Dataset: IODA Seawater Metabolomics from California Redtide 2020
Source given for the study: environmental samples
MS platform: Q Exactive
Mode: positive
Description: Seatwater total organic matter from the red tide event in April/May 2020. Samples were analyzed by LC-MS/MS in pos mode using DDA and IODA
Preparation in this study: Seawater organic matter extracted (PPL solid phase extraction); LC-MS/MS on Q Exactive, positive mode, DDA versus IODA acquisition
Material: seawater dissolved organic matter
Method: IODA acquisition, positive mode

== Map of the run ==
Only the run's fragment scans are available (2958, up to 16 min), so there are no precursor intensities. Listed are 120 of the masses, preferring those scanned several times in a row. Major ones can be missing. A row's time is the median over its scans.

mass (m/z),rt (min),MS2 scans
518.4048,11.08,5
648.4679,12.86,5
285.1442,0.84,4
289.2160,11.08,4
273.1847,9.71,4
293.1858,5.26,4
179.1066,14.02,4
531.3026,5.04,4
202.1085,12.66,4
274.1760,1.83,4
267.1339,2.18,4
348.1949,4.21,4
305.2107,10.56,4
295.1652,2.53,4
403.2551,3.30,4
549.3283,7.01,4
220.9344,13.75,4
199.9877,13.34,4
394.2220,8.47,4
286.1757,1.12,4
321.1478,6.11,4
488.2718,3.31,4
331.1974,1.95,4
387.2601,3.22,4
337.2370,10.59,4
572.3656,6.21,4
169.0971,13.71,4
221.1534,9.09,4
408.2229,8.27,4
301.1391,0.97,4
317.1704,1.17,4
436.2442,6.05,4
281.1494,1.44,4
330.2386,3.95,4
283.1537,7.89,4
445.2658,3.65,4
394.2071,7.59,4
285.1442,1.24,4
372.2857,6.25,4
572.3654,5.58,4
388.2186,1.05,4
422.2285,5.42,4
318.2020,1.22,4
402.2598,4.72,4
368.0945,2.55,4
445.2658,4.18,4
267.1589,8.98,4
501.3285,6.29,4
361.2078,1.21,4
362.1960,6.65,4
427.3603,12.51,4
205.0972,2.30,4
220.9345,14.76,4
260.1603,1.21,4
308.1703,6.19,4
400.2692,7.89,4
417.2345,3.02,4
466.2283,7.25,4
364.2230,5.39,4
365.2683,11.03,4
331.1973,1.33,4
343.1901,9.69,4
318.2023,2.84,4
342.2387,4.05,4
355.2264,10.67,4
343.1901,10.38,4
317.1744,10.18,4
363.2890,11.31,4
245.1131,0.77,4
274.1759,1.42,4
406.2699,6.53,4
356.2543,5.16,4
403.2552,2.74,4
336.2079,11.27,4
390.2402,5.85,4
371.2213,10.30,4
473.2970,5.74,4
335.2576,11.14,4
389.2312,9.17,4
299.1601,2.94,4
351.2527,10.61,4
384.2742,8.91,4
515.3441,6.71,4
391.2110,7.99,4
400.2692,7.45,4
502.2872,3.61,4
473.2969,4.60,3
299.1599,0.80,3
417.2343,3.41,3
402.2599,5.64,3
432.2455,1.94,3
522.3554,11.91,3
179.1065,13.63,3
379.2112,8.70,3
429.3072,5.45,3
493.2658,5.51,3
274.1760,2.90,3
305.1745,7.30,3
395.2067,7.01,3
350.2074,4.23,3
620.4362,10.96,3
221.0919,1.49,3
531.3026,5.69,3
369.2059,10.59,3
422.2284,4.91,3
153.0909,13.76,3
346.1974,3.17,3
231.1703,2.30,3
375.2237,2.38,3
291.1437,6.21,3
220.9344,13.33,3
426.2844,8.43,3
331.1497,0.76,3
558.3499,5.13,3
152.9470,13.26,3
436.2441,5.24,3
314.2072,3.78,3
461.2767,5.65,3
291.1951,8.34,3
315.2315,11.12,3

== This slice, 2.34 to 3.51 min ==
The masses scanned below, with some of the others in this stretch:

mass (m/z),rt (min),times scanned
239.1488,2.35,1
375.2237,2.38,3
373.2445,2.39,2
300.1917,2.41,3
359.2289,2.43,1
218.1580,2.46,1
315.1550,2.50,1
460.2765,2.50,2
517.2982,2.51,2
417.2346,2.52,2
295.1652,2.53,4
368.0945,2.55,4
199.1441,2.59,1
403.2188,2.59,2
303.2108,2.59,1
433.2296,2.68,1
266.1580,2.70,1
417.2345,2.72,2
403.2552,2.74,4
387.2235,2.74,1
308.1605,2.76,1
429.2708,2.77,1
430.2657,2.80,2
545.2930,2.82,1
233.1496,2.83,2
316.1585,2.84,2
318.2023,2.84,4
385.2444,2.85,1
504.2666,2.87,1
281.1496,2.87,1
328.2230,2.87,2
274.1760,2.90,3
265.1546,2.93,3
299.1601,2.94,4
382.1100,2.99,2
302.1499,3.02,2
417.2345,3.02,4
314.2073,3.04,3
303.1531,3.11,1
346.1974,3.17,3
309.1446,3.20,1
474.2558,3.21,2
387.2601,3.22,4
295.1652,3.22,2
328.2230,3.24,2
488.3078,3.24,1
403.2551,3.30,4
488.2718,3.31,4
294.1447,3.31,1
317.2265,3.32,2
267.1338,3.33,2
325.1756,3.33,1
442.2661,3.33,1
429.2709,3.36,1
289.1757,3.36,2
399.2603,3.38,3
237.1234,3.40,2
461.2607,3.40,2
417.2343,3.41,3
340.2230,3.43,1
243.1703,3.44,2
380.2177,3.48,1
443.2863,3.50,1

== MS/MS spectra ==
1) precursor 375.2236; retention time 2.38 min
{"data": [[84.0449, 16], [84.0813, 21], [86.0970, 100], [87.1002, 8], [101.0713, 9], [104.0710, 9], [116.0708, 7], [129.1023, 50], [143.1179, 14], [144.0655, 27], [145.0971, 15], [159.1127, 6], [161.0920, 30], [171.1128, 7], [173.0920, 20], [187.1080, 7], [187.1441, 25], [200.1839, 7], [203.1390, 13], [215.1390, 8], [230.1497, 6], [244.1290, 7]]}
C16H31N4O6+; most likely C16H30N4O6 as [M+H]+. No structure assigned. (p = 0.93).
Peak assignments: 244.1290 C10H18N3O4+; 230.1497 C10H20N3O3+; 215.1390 C10H19N2O3+; 203.1390 C9H19N2O3+; 187.1441 C9H19N2O2+; 187.1080 C8H15N2O3+; 173.0920 C7H13N2O3+; 171.1128 C8H15N2O2+; 161.0920 C6H13N2O3+; 159.1127 C7H15N2O2+; 145.0971 C6H13N2O2+; 144.0655 C6H10NO3+; 143.1179 C7H15N2O+; 129.1023 C6H13N2O+; 116.0708 C5H10NO2+; 104.0710 C4H10NO2+; 101.0713 C4H9N2O+; 86.0970 C5H12N+; 84.0813 C5H10N+; 84.0449 C4H6NO+

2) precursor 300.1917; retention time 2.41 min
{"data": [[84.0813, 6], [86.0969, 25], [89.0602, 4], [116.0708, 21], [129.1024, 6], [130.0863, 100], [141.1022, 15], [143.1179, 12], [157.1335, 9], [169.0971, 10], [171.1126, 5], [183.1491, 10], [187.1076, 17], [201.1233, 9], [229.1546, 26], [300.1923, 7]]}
C14H26N3O4+; most likely C14H25N3O4 as [M+H]+. No structure assigned. (p = 0.95).
Peak assignments: 300.1923 C14H26N3O4+ precursor; 229.1546 C11H21N2O3+ (C3H5NO lost); 201.1233 C9H17N2O3+ (C5H9NO lost); 187.1076 C8H15N2O3+; 183.1491 C10H19N2O+; 171.1126 C8H15N2O2+; 169.0971 C8H13N2O2+; 157.1335 C8H17N2O+; 143.1179 C7H15N2O+; 141.1022 C7H13N2O+; 130.0863 C6H12NO2+; 129.1024 C6H13N2O+; 116.0708 C5H10NO2+; 86.0969 C5H12N+; 84.0813 C5H10N+

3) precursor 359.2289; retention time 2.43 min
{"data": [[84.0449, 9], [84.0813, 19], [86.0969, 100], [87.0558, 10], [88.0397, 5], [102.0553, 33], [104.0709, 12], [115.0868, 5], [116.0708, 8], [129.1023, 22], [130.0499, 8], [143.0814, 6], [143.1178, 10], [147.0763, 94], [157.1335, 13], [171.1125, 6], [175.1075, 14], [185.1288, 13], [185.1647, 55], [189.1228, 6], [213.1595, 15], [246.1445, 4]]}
C16H31N4O5+; most likely C16H30N4O5 as [M+H]+. No structure assigned. (p = 0.93). Class: Polypeptides.
Peak assignments: 246.1445 C10H20N3O4+; 213.1595 C11H21N2O2+; 189.1228 C8H17N2O3+; 185.1647 C10H21N2O+; 185.1288 C9H17N2O2+; 175.1075 C7H15N2O3+; 171.1125 C8H15N2O2+; 157.1335 C8H17N2O+; 147.0763 C5H11N2O3+; 143.1178 C7H15N2O+; 143.0814 C6H11N2O2+; 130.0499 C5H8NO3+; 129.1023 C6H13N2O+; 116.0708 C5H10NO2+; 115.0868 C5H11N2O+; 104.0709 C4H10NO2+; 102.0553 C4H8NO2+; 88.0397 C3H6NO2+; 87.0558 C3H7N2O+; 86.0969 C5H12N+; 84.0813 C5H10N+; 84.0449 C4H6NO+

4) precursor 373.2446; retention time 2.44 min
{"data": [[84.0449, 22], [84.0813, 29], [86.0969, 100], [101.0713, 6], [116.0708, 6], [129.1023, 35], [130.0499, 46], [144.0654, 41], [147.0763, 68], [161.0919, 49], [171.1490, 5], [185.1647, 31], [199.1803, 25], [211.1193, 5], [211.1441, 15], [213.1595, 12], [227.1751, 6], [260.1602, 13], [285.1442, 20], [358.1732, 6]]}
C17H33N4O5+; most likely C17H32N4O5 as [M+H]+. No structure assigned. (p = 0.97).
Peak assignments: 285.1442 C13H21N2O5+ (C4H12N2 lost); 260.1602 C11H22N3O4+; 227.1751 C12H23N2O2+; 213.1595 C11H21N2O2+; 211.1441 C11H19N2O2+; 211.1193 C9H15N4O2+; 199.1803 C11H23N2O+; 185.1647 C10H21N2O+; 171.1490 C9H19N2O+; 161.0919 C6H13N2O3+; 147.0763 C5H11N2O3+; 144.0654 C6H10NO3+; 130.0499 C5H8NO3+; 129.1023 C6H13N2O+; 116.0708 C5H10NO2+; 101.0713 C4H9N2O+; 86.0969 C5H12N+; 84.0813 C5H10N+; 84.0449 C4H6NO+

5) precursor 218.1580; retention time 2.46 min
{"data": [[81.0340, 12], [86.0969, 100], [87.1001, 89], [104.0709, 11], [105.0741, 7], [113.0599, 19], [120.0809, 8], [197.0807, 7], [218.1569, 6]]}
Low-mass fragments fit 86.0969 C5H12N+.

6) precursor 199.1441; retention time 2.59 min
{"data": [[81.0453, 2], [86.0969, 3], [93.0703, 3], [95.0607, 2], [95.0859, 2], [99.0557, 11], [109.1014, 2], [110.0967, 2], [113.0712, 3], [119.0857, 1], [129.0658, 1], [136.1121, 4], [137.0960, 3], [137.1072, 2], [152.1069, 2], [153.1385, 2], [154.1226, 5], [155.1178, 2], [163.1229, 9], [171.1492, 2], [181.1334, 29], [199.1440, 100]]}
Composition C10H19N2O2+; not identified further. (p = 0.99).
Peak assignments: 199.1440 C10H19N2O2+ precursor; 181.1334 C10H17N2O+ (H2O lost); 171.1492 C9H19N2O+ (CO lost); 163.1229 C10H15N2+ (2 H2O lost); 155.1178 C8H15N2O+ (C2H4O lost); 154.1226 C9H16NO+ (CH3NO lost); 153.1385 C9H17N2+ (CH2O2 lost); 152.1069 C9H14NO+ (CH5NO lost); 137.1072 C8H13N2+ (C2H6O2 lost); 137.0960 C9H13O+ (CH6N2O lost); 136.1121 C9H14N+ (CH5NO2 lost); 129.0658 C5H9N2O2+ (C5H10 lost); 119.0857 C9H11+; 113.0712 C5H9N2O+ (C5H10O lost); 110.0967 C7H12N+ (C3H7NO2 lost); 109.1014 C8H13+ (C2H6N2O2 lost); 99.0557 C4H7N2O+; 95.0859 C7H11+; 95.0607 C5H7N2+; 93.0703 C7H9+; 86.0969 C5H12N+; 81.0453 C4H5N2+

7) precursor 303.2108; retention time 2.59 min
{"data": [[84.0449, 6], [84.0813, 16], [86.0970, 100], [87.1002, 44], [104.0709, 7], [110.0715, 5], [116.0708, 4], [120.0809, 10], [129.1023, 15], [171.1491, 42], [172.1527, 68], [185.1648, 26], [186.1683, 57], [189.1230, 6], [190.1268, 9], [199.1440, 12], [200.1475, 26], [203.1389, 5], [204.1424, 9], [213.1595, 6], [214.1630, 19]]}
Tentative composition C14H28N3O4+. What was isolated is the M+1 isotope of that ion.

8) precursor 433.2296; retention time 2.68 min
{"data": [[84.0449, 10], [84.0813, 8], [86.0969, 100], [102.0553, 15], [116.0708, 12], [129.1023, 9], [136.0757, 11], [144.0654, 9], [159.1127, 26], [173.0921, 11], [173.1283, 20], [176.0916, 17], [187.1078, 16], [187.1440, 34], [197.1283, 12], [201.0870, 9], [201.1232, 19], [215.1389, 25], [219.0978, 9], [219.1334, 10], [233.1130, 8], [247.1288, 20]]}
C18H33N4O8+; most likely C18H32N4O8 as [M+H]+. No structure assigned. (p = 0.77).
Peak assignments: 247.1288 C10H19N2O5+; 233.1130 C9H17N2O5+; 219.1334 C9H19N2O4+; 219.0978 C8H15N2O5+; 215.1389 C10H19N2O3+; 201.1232 C9H17N2O3+; 201.0870 C8H13N2O4+; 197.1283 C10H17N2O2+; 187.1440 C9H19N2O2+; 187.1078 C8H15N2O3+; 176.0916 C7H14NO4+; 173.1283 C8H17N2O2+; 173.0921 C7H13N2O3+; 159.1127 C7H15N2O2+; 144.0654 C6H10NO3+; 136.0757 C8H10NO+; 129.1023 C6H13N2O+; 116.0708 C5H10NO2+; 102.0553 C4H8NO2+; 86.0969 C5H12N+; 84.0813 C5H10N+; 84.0449 C4H6NO+

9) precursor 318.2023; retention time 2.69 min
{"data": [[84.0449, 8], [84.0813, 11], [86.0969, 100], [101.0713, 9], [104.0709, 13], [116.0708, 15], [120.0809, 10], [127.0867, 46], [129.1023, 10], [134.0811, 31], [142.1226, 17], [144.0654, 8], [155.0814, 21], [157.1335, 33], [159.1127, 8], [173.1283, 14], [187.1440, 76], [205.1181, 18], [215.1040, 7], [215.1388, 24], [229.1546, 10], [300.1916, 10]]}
C14H28N3O5+; most likely C14H27N3O5 as [M+H]+. No structure assigned. (p = 0.93).
Peak assignments: 300.1916 C14H26N3O4+ (H2O lost); 229.1546 C11H21N2O3+ (C3H7NO2 lost); 215.1388 C10H19N2O3+; 205.1181 C8H17N2O4+; 187.1440 C9H19N2O2+; 173.1283 C8H17N2O2+; 159.1127 C7H15N2O2+; 157.1335 C8H17N2O+; 155.0814 C7H11N2O2+; 144.0654 C6H10NO3+; 142.1226 C8H16NO+; 134.0811 C5H12NO3+; 129.1023 C6H13N2O+; 127.0867 C6H11N2O+; 120.0809 C8H10N+; 116.0708 C5H10NO2+; 104.0709 C4H10NO2+; 101.0713 C4H9N2O+; 86.0969 C5H12N+; 84.0813 C5H10N+; 84.0449 C4H6NO+

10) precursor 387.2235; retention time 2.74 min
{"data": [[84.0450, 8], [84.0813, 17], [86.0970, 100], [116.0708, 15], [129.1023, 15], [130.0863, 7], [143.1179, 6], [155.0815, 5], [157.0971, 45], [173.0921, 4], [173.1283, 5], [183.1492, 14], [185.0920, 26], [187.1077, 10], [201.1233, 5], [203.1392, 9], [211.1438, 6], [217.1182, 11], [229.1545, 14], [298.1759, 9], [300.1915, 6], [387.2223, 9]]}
C17H31N4O6+; most likely C17H30N4O6 as [M+H]+. No structure assigned. (p = 0.91). Class: Polypeptides.
Peak assignments: 387.2223 C17H31N4O6+ precursor; 300.1915 C14H26N3O4+ (C3H5NO2 lost); 298.1759 C14H24N3O4+ (C3H7NO2 lost); 229.1545 C11H21N2O3+; 217.1182 C9H17N2O4+; 211.1438 C11H19N2O2+; 203.1392 C9H19N2O3+; 201.1233 C9H17N2O3+; 187.1077 C8H15N2O3+; 185.0920 C8H13N2O3+; 183.1492 C10H19N2O+; 173.1283 C8H17N2O2+; 173.0921 C7H13N2O3+; 157.0971 C7H13N2O2+; 155.0815 C7H11N2O2+; 143.1179 C7H15N2O+; 130.0863 C6H12NO2+; 129.1023 C6H13N2O+; 116.0708 C5H10NO2+; 86.0970 C5H12N+; 84.0813 C5H10N+; 84.0450 C4H6NO+

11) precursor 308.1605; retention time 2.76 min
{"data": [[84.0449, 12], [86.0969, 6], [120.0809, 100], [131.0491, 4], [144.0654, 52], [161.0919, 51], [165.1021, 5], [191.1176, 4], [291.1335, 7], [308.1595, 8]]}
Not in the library, but it fragments like Phe-Gln (NC(=O)CCC(NC(=O)C(N)Cc1ccccc1)C(=O)O) offset by +14.0157 = +CH2. Ion C15H22N3O4+, neutral C15H21N3O4. Likely change: one more CH2 (methylated form or homolog). The scaffold is a hypothesis.
Peak assignments: 308.1595 C15H22N3O4+ precursor; 291.1335 C15H19N2O4+ (NH3 lost); 191.1176 C11H15N2O+; 165.1021 C9H13N2O+; 161.0919 C6H13N2O3+; 144.0654 C6H10NO3+; 131.0491 C9H7O+; 120.0809 C8H10N+; 86.0969 C5H12N+; 84.0449 C4H6NO+

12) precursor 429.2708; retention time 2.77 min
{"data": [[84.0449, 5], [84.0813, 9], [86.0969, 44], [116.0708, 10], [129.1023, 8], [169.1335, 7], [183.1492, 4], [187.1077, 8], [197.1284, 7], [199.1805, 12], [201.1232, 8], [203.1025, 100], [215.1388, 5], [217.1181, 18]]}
C20H37N4O6+; most likely C20H36N4O6 as [M+H]+. No structure assigned. (p = 0.95). Class: Polypeptides.
Peak assignments: 217.1181 C9H17N2O4+; 215.1388 C10H19N2O3+; 203.1025 C8H15N2O4+; 201.1232 C9H17N2O3+; 199.1805 C11H23N2O+; 197.1284 C10H17N2O2+; 187.1077 C8H15N2O3+; 183.1492 C10H19N2O+; 169.1335 C9H17N2O+; 129.1023 C6H13N2O+; 116.0708 C5H10NO2+; 86.0969 C5H12N+; 84.0813 C5H10N+; 84.0449 C4H6NO+

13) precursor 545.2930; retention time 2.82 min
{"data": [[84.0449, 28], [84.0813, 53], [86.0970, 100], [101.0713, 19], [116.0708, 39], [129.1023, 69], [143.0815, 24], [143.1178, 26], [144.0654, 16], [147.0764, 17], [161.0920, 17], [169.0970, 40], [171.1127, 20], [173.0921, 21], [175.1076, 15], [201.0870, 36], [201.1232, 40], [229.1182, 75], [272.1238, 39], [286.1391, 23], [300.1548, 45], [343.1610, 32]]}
Composition C23H41N6O9+; not identified further. This ion alone may not settle the call. (p = 0.91).
Peak assignments: 343.1610 C14H23N4O6+; 300.1548 C13H22N3O5+; 272.1238 C11H18N3O5+; 229.1182 C10H17N2O4+; 201.1232 C9H17N2O3+; 201.0870 C8H13N2O4+; 175.1076 C7H15N2O3+; 173.0921 C7H13N2O3+; 171.1127 C8H15N2O2+; 169.0970 C8H13N2O2+; 161.0920 C6H13N2O3+; 147.0764 C5H11N2O3+; 144.0654 C6H10NO3+; 143.1178 C7H15N2O+; 143.0815 C6H11N2O2+; 129.1023 C6H13N2O+; 116.0708 C5H10NO2+; 101.0713 C4H9N2O+; 86.0970 C5H12N+; 84.0813 C5H10N+; 84.0449 C4H6NO+

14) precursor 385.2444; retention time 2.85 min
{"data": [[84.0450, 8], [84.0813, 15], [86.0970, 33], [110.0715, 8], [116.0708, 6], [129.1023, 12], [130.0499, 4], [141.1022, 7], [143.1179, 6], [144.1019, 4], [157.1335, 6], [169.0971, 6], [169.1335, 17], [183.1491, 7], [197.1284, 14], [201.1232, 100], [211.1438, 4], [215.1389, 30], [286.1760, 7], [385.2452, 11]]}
C18H33N4O5+; most likely C18H32N4O5 as [M+H]+. No structure assigned. (p = 0.86). Class: Polypeptides. A better scan would help confirm this.
Peak assignments: 385.2452 C18H33N4O5+ precursor; 286.1760 C13H24N3O4+ (C5H9NO lost); 215.1389 C10H19N2O3+; 211.1438 C11H19N2O2+; 201.1232 C9H17N2O3+; 197.1284 C10H17N2O2+; 183.1491 C10H19N2O+; 169.1335 C9H17N2O+; 169.0971 C8H13N2O2+; 157.1335 C8H17N2O+; 144.1019 C7H14NO2+; 143.1179 C7H15N2O+; 141.1022 C7H13N2O+; 130.0499 C5H8NO3+; 129.1023 C6H13N2O+; 116.0708 C5H10NO2+; 110.0715 C5H8N3+; 86.0970 C5H12N+; 84.0813 C5H10N+; 84.0450 C4H6NO+

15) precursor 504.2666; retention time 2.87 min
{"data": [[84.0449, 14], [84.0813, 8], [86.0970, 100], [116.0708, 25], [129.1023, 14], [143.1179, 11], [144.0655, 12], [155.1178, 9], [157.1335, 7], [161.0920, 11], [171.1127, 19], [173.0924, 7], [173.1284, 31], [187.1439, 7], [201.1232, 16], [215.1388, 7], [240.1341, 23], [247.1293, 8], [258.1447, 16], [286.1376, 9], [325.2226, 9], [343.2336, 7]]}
C21H38N5O9+; most likely C21H37N5O9 as [M+H]+. No structure assigned. (p = 0.97).
Peak assignments: 343.2336 C16H31N4O4+; 325.2226 C15H33O7+; 258.1447 C11H20N3O4+; 247.1293 C10H19N2O5+; 240.1341 C11H18N3O3+; 215.1388 C10H19N2O3+; 201.1232 C9H17N2O3+; 187.1439 C9H19N2O2+; 173.1284 C8H17N2O2+; 173.0924 C7H13N2O3+; 171.1127 C8H15N2O2+; 161.0920 C6H13N2O3+; 157.1335 C8H17N2O+; 155.1178 C8H15N2O+; 144.0655 C6H10NO3+; 143.1179 C7H15N2O+; 129.1023 C6H13N2O+; 116.0708 C5H10NO2+; 86.0970 C5H12N+; 84.0813 C5H10N+; 84.0449 C4H6NO+

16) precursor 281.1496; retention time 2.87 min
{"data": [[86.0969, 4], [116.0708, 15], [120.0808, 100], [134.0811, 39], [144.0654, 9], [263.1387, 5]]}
C14H21N2O4+; most likely C14H20N2O4 as [M+H]+. No structure assigned. (p = 0.99). Class: Carboxylic acids and derivatives.
Peak assignments: 263.1387 C14H19N2O3+ (H2O lost); 144.0654 C6H10NO3+; 134.0811 C5H12NO3+; 120.0808 C8H10N+; 116.0708 C5H10NO2+; 86.0969 C5H12N+
Ranked candidates for C14H20N2O4 [M+H]+: 21% COC(=O)C(NC(=O)C(N)Cc1ccccc1)C(C)O (in silico); 79% something else

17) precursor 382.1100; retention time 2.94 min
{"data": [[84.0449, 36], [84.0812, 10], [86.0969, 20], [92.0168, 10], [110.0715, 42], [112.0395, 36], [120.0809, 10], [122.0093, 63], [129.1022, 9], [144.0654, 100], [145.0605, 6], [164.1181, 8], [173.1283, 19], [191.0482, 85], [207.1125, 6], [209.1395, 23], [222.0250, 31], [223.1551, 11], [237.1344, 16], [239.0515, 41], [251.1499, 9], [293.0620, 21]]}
Tentative composition C13H24N3O6S2+. (p = 0.59).
Peak assignments: 293.0620 C10H17N2O4S2+ (C3H7NO2 lost); 251.1499 C11H23O6+; 239.0515 C7H15N2O3S2+; 237.1344 C10H21O6+; 223.1551 C10H23O5+; 222.0250 C7H12NO3S2+; 209.1395 C9H21O5+; 207.1125 C11H15N2O2+; 191.0482 C6H11N2O3S+; 173.1283 C8H17N2O2+; 164.1181 C9H14N3+; 145.0605 C5H9N2O3+; 144.0654 C6H10NO3+; 129.1022 C6H13N2O+; 120.0809 C8H10N+; 112.0395 C5H6NO2+; 110.0715 C5H8N3+; 92.0168 C2H6NOS+; 86.0969 C5H12N+; 84.0812 C5H10N+; 84.0449 C4H6NO+

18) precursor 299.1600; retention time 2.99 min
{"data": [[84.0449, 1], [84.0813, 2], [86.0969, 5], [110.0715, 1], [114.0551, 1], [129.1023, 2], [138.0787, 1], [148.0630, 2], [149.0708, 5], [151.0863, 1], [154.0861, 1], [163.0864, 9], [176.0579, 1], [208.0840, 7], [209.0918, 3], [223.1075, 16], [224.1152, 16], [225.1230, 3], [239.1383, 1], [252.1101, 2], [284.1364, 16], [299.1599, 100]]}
Tentative composition C14H23N2O5+. This ion alone may not settle the call. (p = 0.86).
Peak assignments: 299.1599 C14H23N2O5+ precursor; 284.1364 C13H20N2O5+•; 252.1101 C12H16N2O4+•; 225.1230 C11H17N2O3+ (C3H6O2 lost); 224.1152 C11H16N2O3+•; 223.1075 C11H15N2O3+ (C3H8O2 lost); 209.0918 C10H13N2O3+ (C4H10O2 lost); 208.0840 C10H12N2O3+•; 163.0864 C9H11N2O+; 154.0861 C8H12NO2+; 151.0863 C8H11N2O+; 149.0708 C8H9N2O+; 129.1023 C6H13N2O+; 114.0551 C5H8NO2+; 86.0969 C5H12N+; 84.0813 C5H10N+; 84.0449 C4H6NO+

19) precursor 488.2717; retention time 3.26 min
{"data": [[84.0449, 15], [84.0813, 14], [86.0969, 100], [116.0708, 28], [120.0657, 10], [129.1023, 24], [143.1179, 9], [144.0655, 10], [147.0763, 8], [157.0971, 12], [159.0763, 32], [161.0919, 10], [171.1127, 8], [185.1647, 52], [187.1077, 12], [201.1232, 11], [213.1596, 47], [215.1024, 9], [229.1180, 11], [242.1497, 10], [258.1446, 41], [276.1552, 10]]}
C21H38N5O8+; most likely C21H37N5O8 as [M+H]+. No structure assigned. A better scan would help confirm this. (p = 0.76).
Peak assignments: 276.1552 C11H22N3O5+; 258.1446 C11H20N3O4+; 242.1497 C11H20N3O3+; 229.1180 C10H17N2O4+; 215.1024 C9H15N2O4+; 213.1596 C11H21N2O2+; 201.1232 C9H17N2O3+; 187.1077 C8H15N2O3+; 185.1647 C10H21N2O+; 171.1127 C8H15N2O2+; 161.0919 C6H13N2O3+; 159.0763 C6H11N2O3+; 157.0971 C7H13N2O2+; 147.0763 C5H11N2O3+; 144.0655 C6H10NO3+; 143.1179 C7H15N2O+; 129.1023 C6H13N2O+; 120.0657 C4H10NO3+; 116.0708 C5H10NO2+; 86.0969 C5H12N+; 84.0813 C5H10N+; 84.0449 C4H6NO+

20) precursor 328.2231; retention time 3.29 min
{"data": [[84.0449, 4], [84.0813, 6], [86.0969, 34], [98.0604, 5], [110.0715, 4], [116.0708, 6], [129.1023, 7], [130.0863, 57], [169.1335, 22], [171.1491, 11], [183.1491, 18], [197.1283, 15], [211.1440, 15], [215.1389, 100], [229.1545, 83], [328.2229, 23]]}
C16H30N3O4+; most likely C16H29N3O4 as [M+H]+. No structure assigned. (p = 0.96).
Peak assignments: 328.2229 C16H30N3O4+ precursor; 229.1545 C11H21N2O3+ (C5H9NO lost); 215.1389 C10H19N2O3+; 211.1440 C11H19N2O2+; 197.1283 C10H17N2O2+; 183.1491 C10H19N2O+; 171.1491 C9H19N2O+; 169.1335 C9H17N2O+; 130.0863 C6H12NO2+; 129.1023 C6H13N2O+; 116.0708 C5H10NO2+; 110.0715 C5H8N3+; 98.0604 C5H8NO+; 86.0969 C5H12N+; 84.0813 C5H10N+; 84.0449 C4H6NO+
Ranked candidates for C16H29N3O4 [M+H]+: 24% CCC(C)C(NC(=O)C1CCCN1C(=O)C(N)C(C)C)C(=O)O; 17% Diprotin B, CC(C)CC(NC(=O)C1CCCN1C(=O)C(N)C(C)C)C(=O)O; 7% Ile-Pro-Val, CCC(C)C(N)C(=O)N1CCCC1C(=O)NC(C(=O)O)C(C)C; 52% something else

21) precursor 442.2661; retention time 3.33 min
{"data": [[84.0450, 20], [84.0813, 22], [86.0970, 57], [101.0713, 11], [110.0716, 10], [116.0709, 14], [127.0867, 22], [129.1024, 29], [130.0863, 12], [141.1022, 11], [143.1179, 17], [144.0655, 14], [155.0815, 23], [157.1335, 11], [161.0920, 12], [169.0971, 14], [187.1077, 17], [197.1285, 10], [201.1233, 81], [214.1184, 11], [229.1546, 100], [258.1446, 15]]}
Tentative composition C20H36N5O6+. This ion alone may not settle the call. (p = 0.59).
Peak assignments: 258.1446 C11H20N3O4+; 229.1546 C11H21N2O3+; 214.1184 C9H16N3O3+; 201.1233 C9H17N2O3+; 197.1285 C10H17N2O2+; 187.1077 C8H15N2O3+; 169.0971 C8H13N2O2+; 161.0920 C6H13N2O3+; 157.1335 C8H17N2O+; 155.0815 C7H11N2O2+; 144.0655 C6H10NO3+; 143.1179 C7H15N2O+; 141.1022 C7H13N2O+; 130.0863 C6H12NO2+; 129.1024 C6H13N2O+; 127.0867 C6H11N2O+; 116.0709 C5H10NO2+; 110.0716 C5H8N3+; 101.0713 C4H9N2O+; 86.0970 C5H12N+; 84.0813 C5H10N+; 84.0450 C4H6NO+

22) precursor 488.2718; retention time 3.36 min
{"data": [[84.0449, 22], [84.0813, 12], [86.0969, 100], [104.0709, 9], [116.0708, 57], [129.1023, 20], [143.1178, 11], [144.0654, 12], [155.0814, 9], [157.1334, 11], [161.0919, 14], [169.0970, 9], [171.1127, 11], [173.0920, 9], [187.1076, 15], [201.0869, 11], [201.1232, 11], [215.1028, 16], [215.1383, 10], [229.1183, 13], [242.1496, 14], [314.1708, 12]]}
C21H38N5O8+; most likely C21H37N5O8 as [M+H]+. No structure assigned. A better scan would help confirm this. (p = 0.74).
Peak assignments: 314.1708 C14H24N3O5+; 242.1496 C11H20N3O3+; 229.1183 C10H17N2O4+; 215.1028 C9H15N2O4+; 201.1232 C9H17N2O3+; 201.0869 C8H13N2O4+; 187.1076 C8H15N2O3+; 173.0920 C7H13N2O3+; 171.1127 C8H15N2O2+; 169.0970 C8H13N2O2+; 161.0919 C6H13N2O3+; 157.1334 C8H17N2O+; 155.0814 C7H11N2O2+; 144.0654 C6H10NO3+; 143.1178 C7H15N2O+; 129.1023 C6H13N2O+; 116.0708 C5H10NO2+; 104.0709 C4H10NO2+; 86.0969 C5H12N+; 84.0813 C5H10N+; 84.0449 C4H6NO+

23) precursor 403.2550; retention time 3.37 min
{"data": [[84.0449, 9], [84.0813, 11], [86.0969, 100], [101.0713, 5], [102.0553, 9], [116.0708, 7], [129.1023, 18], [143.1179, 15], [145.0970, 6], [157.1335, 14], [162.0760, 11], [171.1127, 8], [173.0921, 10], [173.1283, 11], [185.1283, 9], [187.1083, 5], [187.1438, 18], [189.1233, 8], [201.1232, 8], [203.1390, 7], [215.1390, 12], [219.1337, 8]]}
C18H35N4O6+; most likely C18H34N4O6 as [M+H]+. No structure assigned. A better scan would help confirm this. (p = 0.75).
Peak assignments: 219.1337 C9H19N2O4+; 215.1390 C10H19N2O3+; 203.1390 C9H19N2O3+; 201.1232 C9H17N2O3+; 189.1233 C8H17N2O3+; 187.1438 C9H19N2O2+; 187.1083 C8H15N2O3+; 185.1283 C9H17N2O2+; 173.1283 C8H17N2O2+; 173.0921 C7H13N2O3+; 171.1127 C8H15N2O2+; 162.0760 C6H12NO4+; 157.1335 C8H17N2O+; 145.0970 C6H13N2O2+; 143.1179 C7H15N2O+; 129.1023 C6H13N2O+; 116.0708 C5H10NO2+; 102.0553 C4H8NO2+; 101.0713 C4H9N2O+; 86.0969 C5H12N+; 84.0813 C5H10N+; 84.0449 C4H6NO+

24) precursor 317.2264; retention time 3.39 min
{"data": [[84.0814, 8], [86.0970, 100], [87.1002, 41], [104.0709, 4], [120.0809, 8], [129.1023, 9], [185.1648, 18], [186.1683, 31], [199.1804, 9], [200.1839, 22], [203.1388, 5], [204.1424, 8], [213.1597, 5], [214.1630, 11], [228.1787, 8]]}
C15H30N3O4+; most likely C15H29N3O4 as [M+H]+. No structure assigned. What was isolated is the M+1 isotope of that ion. (p = 0.89)

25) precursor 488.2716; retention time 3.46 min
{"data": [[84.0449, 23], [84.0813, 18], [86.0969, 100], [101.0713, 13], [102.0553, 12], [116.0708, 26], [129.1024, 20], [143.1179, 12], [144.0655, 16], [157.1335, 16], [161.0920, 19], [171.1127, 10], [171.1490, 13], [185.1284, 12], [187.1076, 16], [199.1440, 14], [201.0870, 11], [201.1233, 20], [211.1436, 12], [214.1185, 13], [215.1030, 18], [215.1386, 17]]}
C21H38N5O8+; most likely C21H37N5O8 as [M+H]+. No structure assigned. A better scan would help confirm this. (p = 0.76).
Peak assignments: 215.1386 C10H19N2O3+; 215.1030 C9H15N2O4+; 214.1185 C9H16N3O3+; 211.1436 C11H19N2O2+; 201.1233 C9H17N2O3+; 201.0870 C8H13N2O4+; 199.1440 C10H19N2O2+; 187.1076 C8H15N2O3+; 185.1284 C9H17N2O2+; 171.1490 C9H19N2O+; 171.1127 C8H15N2O2+; 161.0920 C6H13N2O3+; 157.1335 C8H17N2O+; 144.0655 C6H10NO3+; 143.1179 C7H15N2O+; 129.1024 C6H13N2O+; 116.0708 C5H10NO2+; 102.0553 C4H8NO2+; 101.0713 C4H9N2O+; 86.0969 C5H12N+; 84.0813 C5H10N+; 84.0449 C4H6NO+

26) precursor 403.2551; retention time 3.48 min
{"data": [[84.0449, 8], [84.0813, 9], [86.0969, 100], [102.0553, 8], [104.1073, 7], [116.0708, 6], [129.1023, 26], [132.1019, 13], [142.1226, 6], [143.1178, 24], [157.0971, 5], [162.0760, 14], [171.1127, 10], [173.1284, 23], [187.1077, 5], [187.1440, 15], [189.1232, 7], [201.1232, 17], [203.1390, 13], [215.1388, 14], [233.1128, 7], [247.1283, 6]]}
Tentative composition C18H35N4O6+. (p = 0.60).
Peak assignments: 247.1283 C10H19N2O5+; 233.1128 C9H17N2O5+; 215.1388 C10H19N2O3+; 203.1390 C9H19N2O3+; 201.1232 C9H17N2O3+; 189.1232 C8H17N2O3+; 187.1440 C9H19N2O2+; 187.1077 C8H15N2O3+; 173.1284 C8H17N2O2+; 171.1127 C8H15N2O2+; 162.0760 C6H12NO4+; 157.0971 C7H13N2O2+; 143.1178 C7H15N2O+; 142.1226 C8H16NO+; 132.1019 C6H14NO2+; 129.1023 C6H13N2O+; 116.0708 C5H10NO2+; 104.1073 C5H14NO+; 102.0553 C4H8NO2+; 86.0969 C5H12N+; 84.0813 C5H10N+; 84.0449 C4H6NO+

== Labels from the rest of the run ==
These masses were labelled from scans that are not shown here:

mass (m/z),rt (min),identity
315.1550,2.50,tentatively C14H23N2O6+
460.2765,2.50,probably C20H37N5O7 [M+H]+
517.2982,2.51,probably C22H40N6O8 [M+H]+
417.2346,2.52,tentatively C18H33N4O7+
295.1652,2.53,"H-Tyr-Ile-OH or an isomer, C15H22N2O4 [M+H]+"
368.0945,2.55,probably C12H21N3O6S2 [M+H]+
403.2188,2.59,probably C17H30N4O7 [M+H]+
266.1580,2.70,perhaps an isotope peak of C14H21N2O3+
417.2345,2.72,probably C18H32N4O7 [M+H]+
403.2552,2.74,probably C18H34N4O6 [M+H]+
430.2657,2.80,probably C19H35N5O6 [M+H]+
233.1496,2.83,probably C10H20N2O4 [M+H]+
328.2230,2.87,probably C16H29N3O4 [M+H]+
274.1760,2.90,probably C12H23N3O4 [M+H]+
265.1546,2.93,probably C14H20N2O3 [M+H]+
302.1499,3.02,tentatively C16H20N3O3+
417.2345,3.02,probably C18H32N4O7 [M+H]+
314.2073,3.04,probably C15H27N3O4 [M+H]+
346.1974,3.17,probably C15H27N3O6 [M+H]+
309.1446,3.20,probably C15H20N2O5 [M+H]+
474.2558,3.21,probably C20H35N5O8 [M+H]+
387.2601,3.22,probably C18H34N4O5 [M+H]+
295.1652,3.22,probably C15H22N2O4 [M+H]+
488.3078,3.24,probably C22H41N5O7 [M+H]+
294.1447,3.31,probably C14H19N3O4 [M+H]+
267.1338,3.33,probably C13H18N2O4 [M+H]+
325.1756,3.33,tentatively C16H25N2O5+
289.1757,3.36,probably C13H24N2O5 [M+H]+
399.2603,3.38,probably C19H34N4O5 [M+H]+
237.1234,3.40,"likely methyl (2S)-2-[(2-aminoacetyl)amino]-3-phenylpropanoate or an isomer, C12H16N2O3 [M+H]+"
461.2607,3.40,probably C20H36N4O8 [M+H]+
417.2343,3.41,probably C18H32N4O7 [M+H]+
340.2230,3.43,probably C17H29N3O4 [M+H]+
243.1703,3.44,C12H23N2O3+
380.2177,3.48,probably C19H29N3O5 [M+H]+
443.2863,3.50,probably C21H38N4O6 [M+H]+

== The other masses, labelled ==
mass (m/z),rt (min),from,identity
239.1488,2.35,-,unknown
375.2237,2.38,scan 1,probably C16H30N4O6 [M+H]+
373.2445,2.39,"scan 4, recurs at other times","probably C17H32N4O5 [M+H]+ (perhaps background, or a peak's tail)"
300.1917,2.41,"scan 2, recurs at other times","probably C14H25N3O4 [M+H]+ (perhaps background, or a peak's tail)"
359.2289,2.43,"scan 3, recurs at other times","probably C16H30N4O5 [M+H]+ (perhaps background, or a peak's tail)"
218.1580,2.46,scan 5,unknown
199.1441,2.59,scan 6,C10H19N2O2+
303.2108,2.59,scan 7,perhaps an isotope peak of C14H28N3O4+
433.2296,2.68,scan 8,probably C18H32N4O8 [M+H]+
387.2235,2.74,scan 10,probably C17H30N4O6 [M+H]+
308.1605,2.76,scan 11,C15H22N3O4+
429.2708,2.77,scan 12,probably C20H36N4O6 [M+H]+
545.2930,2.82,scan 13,probably C23H41N6O9+
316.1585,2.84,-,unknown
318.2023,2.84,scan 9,probably C14H27N3O5 [M+H]+
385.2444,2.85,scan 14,probably C18H32N4O5 [M+H]+
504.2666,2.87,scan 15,probably C21H37N5O9 [M+H]+
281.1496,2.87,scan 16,probably C14H20N2O4 [M+H]+
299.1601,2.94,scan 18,tentatively C14H23N2O5+
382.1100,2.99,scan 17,tentatively C13H24N3O6S2+
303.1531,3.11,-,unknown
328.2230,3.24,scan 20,probably C16H29N3O4 [M+H]+
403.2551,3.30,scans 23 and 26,probably C18H34N4O6 [M+H]+
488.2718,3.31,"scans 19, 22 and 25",probably C21H37N5O8 [M+H]+
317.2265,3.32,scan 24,perhaps an isotope peak of C15H30N3O4+
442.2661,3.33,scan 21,tentatively C20H36N5O6+
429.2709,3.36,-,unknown